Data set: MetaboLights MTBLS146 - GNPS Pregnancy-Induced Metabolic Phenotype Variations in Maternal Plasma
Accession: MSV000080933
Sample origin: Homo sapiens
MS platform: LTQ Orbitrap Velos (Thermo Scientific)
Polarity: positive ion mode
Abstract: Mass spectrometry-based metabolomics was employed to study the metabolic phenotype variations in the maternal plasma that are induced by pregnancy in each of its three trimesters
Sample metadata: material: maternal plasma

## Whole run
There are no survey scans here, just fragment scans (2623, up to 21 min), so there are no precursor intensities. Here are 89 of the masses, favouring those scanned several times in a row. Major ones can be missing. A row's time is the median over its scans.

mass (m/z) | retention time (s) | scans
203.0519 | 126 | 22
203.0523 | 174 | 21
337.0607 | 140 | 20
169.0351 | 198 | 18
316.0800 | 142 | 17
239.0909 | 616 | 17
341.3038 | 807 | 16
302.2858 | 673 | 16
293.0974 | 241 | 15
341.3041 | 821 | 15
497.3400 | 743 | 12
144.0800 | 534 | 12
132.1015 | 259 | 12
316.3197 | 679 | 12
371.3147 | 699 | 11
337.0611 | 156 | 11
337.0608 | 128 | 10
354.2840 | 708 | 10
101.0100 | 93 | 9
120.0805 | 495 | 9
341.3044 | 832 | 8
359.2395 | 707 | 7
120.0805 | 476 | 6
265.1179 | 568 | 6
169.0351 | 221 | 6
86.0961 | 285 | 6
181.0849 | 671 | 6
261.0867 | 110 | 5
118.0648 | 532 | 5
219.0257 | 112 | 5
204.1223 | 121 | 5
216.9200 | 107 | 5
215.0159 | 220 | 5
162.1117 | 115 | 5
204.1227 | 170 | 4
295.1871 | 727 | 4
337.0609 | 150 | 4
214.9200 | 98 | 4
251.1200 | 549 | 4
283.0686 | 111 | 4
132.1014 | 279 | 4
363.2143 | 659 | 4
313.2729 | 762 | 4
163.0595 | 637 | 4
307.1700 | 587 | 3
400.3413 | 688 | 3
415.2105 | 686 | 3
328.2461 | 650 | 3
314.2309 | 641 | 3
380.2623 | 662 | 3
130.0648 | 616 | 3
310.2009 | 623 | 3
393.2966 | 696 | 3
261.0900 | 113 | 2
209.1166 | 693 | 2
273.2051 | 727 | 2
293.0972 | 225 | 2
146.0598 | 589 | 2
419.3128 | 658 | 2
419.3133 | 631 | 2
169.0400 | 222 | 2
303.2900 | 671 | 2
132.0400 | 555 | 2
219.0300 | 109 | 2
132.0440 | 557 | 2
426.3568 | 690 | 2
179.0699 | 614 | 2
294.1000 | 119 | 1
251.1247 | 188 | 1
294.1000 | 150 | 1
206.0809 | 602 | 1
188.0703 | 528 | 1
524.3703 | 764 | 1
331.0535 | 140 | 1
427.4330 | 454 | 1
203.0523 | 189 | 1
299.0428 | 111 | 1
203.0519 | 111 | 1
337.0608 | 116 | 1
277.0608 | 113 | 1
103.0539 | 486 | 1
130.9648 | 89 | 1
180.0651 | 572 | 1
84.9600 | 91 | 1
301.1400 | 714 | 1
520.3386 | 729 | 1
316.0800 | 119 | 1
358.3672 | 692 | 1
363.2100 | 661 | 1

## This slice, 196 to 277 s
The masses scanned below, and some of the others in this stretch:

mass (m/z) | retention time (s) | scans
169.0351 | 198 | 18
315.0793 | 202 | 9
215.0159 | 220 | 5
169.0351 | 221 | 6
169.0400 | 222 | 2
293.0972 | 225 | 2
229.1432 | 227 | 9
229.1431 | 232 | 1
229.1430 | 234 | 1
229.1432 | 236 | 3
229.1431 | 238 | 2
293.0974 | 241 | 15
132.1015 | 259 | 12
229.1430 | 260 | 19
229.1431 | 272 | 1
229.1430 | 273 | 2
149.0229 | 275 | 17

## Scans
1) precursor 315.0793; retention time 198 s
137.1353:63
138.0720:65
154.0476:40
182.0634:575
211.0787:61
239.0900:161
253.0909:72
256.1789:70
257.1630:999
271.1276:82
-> Composition C10H16N2NaO8+; not identified further. A better scan would help confirm this. Much of the strong signal is not assigned to this ion.

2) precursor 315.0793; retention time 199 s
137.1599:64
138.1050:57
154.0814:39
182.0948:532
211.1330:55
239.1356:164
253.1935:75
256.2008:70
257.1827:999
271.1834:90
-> Composition C10H16N2NaO8+; not identified further. A better scan would help confirm this. Much of the strong signal is not assigned to this ion.

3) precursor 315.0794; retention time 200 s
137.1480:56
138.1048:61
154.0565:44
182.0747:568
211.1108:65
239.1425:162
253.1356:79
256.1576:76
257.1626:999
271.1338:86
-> Composition C10H16N2NaO8+; not identified further. A better scan would help confirm this. Much of the strong signal is not assigned to this ion.

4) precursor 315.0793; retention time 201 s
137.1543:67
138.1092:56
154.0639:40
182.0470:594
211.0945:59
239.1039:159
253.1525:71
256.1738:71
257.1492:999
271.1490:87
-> Composition C10H16N2NaO8+; not identified further. A better scan would help confirm this. Much of the strong signal is not assigned to this ion.

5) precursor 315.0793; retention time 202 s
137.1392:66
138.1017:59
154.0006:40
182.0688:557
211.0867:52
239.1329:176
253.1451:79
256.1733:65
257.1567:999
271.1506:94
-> Best ion formula, uncertain: C10H16N2NaO8+. A better scan would help confirm this. Much of the strong signal is not assigned to this ion.

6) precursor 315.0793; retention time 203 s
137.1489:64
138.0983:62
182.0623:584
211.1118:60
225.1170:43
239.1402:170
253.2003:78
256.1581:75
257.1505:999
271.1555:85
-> Best ion formula, uncertain: C10H16N2NaO8+. A better scan would help confirm this. Much of the strong signal is not assigned to this ion.

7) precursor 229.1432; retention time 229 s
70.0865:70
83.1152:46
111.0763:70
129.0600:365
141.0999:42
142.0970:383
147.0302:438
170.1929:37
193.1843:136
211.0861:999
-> Best ion formula, uncertain: C12H21O4+. A better scan would help confirm this. Much of the strong signal is not assigned to this ion.

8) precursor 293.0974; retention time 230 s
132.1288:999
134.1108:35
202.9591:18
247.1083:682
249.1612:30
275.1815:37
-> Reads as metal adduct ion. A better scan would help confirm this. Confidence 0.81.

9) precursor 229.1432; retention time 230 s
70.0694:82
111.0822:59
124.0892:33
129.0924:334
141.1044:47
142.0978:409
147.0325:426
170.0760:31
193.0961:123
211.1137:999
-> Best ion formula, uncertain: C12H21O4+. A better scan would help confirm this. Much of the strong signal is not assigned to this ion.

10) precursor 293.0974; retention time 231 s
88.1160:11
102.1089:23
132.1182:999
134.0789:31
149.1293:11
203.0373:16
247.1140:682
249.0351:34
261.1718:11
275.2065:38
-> Reads as metal adduct ion. A better scan would help confirm this. Confidence 0.81.

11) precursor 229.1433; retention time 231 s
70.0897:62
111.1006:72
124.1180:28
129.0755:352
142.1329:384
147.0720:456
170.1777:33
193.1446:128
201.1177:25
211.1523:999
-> Best ion formula, uncertain: C12H21O4+. A better scan would help confirm this. Much of the strong signal is not assigned to this ion.

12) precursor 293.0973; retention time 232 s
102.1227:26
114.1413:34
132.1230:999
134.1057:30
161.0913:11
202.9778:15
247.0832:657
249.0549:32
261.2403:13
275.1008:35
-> Best ion formula, uncertain: C10H17N2O8+. This ion alone may not settle the call. Much of the strong signal is not assigned to this ion.

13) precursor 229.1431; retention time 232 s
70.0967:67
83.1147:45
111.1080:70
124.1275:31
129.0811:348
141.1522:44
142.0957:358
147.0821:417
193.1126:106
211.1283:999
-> Best ion formula, uncertain: C12H21O4+. A better scan would help confirm this. Much of the strong signal is not assigned to this ion.

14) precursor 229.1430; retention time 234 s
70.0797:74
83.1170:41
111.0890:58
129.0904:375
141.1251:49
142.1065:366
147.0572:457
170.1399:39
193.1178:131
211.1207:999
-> Best ion formula, uncertain: C12H21O4+. A better scan would help confirm this. Much of the strong signal is not assigned to this ion.

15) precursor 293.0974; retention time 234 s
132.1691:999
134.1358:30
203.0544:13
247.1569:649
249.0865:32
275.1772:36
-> Reads as metal adduct ion. A better scan would help confirm this. Confidence 0.80.

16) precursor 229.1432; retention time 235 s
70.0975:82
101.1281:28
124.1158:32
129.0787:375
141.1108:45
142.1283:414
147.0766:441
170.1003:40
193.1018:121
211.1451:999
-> Best ion formula, uncertain: C12H21O4+. A better scan would help confirm this. Much of the strong signal is not assigned to this ion.

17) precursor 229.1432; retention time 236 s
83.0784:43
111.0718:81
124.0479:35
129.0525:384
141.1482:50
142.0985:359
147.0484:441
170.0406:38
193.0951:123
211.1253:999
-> Best ion formula, uncertain: C12H21O4+. A better scan would help confirm this. Much of the strong signal is not assigned to this ion.

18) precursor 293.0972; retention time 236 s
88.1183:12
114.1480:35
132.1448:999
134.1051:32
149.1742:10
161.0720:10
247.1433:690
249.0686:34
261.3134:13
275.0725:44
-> Best ion formula, uncertain: C10H17N2O8+. This ion alone may not settle the call. Much of the strong signal is not assigned to this ion.

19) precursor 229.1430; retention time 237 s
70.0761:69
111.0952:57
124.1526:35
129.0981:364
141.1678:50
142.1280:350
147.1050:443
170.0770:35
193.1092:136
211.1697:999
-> Best ion formula, uncertain: C12H21O4+. A better scan would help confirm this. Much of the strong signal is not assigned to this ion.

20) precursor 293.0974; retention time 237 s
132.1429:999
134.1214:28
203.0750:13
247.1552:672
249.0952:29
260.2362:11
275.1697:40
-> Best ion formula, uncertain: C10H17N2O8+. This ion alone may not settle the call. Much of the strong signal is not assigned to this ion.

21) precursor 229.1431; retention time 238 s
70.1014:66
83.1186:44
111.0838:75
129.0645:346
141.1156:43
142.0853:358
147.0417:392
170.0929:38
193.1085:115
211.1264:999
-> Best ion formula, uncertain: C12H21O4+. A better scan would help confirm this. Much of the strong signal is not assigned to this ion.

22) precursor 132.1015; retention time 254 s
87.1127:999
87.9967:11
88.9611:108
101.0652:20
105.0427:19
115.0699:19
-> Best ion formula, uncertain: C6H14NO2+. Much of the strong signal is not assigned to this ion.

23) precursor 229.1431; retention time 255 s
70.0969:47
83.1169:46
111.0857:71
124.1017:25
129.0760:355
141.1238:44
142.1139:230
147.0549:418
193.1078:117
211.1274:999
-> Best ion formula, uncertain: C12H21O4+. A better scan would help confirm this. Much of the strong signal is not assigned to this ion.

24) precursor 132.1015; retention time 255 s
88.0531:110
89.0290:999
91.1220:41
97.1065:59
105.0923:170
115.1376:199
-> Best ion formula, uncertain: C6H14NO2+. A better scan would help confirm this. Much of the strong signal is not assigned to this ion.

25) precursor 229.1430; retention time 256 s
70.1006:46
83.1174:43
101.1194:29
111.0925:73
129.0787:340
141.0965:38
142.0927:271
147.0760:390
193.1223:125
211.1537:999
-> Precursor loses 2 H2O to 193.1223. Composition C12H21O4+; not identified further. A better scan would help confirm this. Much of the strong signal is not assigned to this ion.

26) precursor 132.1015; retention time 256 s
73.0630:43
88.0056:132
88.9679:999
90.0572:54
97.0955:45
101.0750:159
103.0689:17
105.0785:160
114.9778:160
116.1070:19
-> Best ion formula, uncertain: C6H14NO2+. A better scan would help confirm this. Much of the strong signal is not assigned to this ion.

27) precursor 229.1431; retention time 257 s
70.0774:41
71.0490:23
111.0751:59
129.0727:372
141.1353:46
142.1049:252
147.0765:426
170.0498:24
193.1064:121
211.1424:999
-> Best ion formula, uncertain: C12H21O4+. A better scan would help confirm this. Much of the strong signal is not assigned to this ion.

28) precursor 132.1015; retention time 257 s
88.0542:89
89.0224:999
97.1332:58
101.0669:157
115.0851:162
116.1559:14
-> Best ion formula, uncertain: C6H14NO2+. A better scan would help confirm this. Much of the strong signal is not assigned to this ion.

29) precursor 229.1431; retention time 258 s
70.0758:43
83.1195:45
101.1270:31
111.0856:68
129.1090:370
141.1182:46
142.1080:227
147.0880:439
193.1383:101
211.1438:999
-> Best ion formula, uncertain: C12H21O4+. A better scan would help confirm this. Much of the strong signal is not assigned to this ion.

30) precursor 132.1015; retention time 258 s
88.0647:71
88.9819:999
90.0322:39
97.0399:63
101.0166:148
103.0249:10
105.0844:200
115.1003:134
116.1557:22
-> Best ion formula, uncertain: C6H14NO2+. A better scan would help confirm this. Much of the strong signal is not assigned to this ion.

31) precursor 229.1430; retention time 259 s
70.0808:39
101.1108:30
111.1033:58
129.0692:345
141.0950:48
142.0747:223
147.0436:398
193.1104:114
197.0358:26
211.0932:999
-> Best ion formula, uncertain: C12H21O4+. A better scan would help confirm this. Much of the strong signal is not assigned to this ion.

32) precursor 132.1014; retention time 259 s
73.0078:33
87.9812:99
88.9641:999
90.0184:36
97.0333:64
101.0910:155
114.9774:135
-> Best ion formula, uncertain: C6H14NO2+. Much of the strong signal is not assigned to this ion.

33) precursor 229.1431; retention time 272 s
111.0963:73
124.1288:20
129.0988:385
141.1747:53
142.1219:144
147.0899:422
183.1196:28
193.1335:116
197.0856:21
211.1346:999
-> Composition C12H21O4+; not identified further. A better scan would help confirm this. Much of the strong signal is not assigned to this ion.

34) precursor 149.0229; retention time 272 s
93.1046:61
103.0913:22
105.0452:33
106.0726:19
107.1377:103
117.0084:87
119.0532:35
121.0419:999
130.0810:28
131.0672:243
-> Best ion formula, uncertain: C8H5O3+. A better scan would help confirm this. Much of the strong signal is not assigned to this ion.

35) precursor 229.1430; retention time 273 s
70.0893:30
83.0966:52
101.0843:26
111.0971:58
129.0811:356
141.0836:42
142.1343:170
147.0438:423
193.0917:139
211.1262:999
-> Best ion formula, uncertain: C12H21O4+. A better scan would help confirm this. Much of the strong signal is not assigned to this ion.

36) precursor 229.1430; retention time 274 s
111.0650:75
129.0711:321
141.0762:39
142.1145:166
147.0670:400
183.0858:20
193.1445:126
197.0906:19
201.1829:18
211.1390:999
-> Composition C12H21O4+; not identified further. A better scan would help confirm this. Much of the strong signal is not assigned to this ion.

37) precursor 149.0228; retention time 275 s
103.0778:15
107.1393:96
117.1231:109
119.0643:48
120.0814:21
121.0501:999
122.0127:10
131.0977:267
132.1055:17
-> Best ion formula, uncertain: C8H5O3+. A better scan would help confirm this. Much of the strong signal is not assigned to this ion.

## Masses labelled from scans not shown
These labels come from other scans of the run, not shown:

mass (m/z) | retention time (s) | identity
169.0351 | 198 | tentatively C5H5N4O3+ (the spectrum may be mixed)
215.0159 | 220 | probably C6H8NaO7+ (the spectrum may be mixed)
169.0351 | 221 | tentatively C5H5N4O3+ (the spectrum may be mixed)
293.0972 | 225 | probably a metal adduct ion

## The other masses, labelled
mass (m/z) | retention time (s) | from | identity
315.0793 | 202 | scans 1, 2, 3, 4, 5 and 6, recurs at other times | probably C10H16N2NaO8+ (the spectrum may be mixed) (perhaps background, or a peak's tail)
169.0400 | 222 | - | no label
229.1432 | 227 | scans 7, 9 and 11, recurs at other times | tentatively C12H21O4+ (the spectrum may be mixed) (perhaps background, or a peak's tail)
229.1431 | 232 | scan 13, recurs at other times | tentatively C12H21O4+ (the spectrum may be mixed) (perhaps background, or a peak's tail)
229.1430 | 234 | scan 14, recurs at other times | tentatively C12H21O4+ (the spectrum may be mixed) (perhaps background, or a peak's tail)
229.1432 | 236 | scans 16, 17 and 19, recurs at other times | tentatively C12H21O4+ (the spectrum may be mixed) (perhaps background, or a peak's tail)
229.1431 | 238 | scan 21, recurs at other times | tentatively C12H21O4+ (the spectrum may be mixed) (perhaps background, or a peak's tail)
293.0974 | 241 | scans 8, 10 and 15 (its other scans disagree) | probably a metal adduct ion
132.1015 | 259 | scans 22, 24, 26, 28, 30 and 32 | tentatively C6H14NO2+ (the spectrum may be mixed)
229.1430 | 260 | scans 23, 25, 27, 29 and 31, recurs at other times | tentatively C12H21O4+ (the spectrum may be mixed) (perhaps background, or a peak's tail)
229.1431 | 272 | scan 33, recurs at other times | probably C12H21O4+ (the spectrum may be mixed) (perhaps background, or a peak's tail)
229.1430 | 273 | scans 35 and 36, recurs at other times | tentatively C12H21O4+ (the spectrum may be mixed) (perhaps background, or a peak's tail)
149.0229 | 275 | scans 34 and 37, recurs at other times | tentatively C8H5O3+ (the spectrum may be mixed) (perhaps background, or a peak's tail)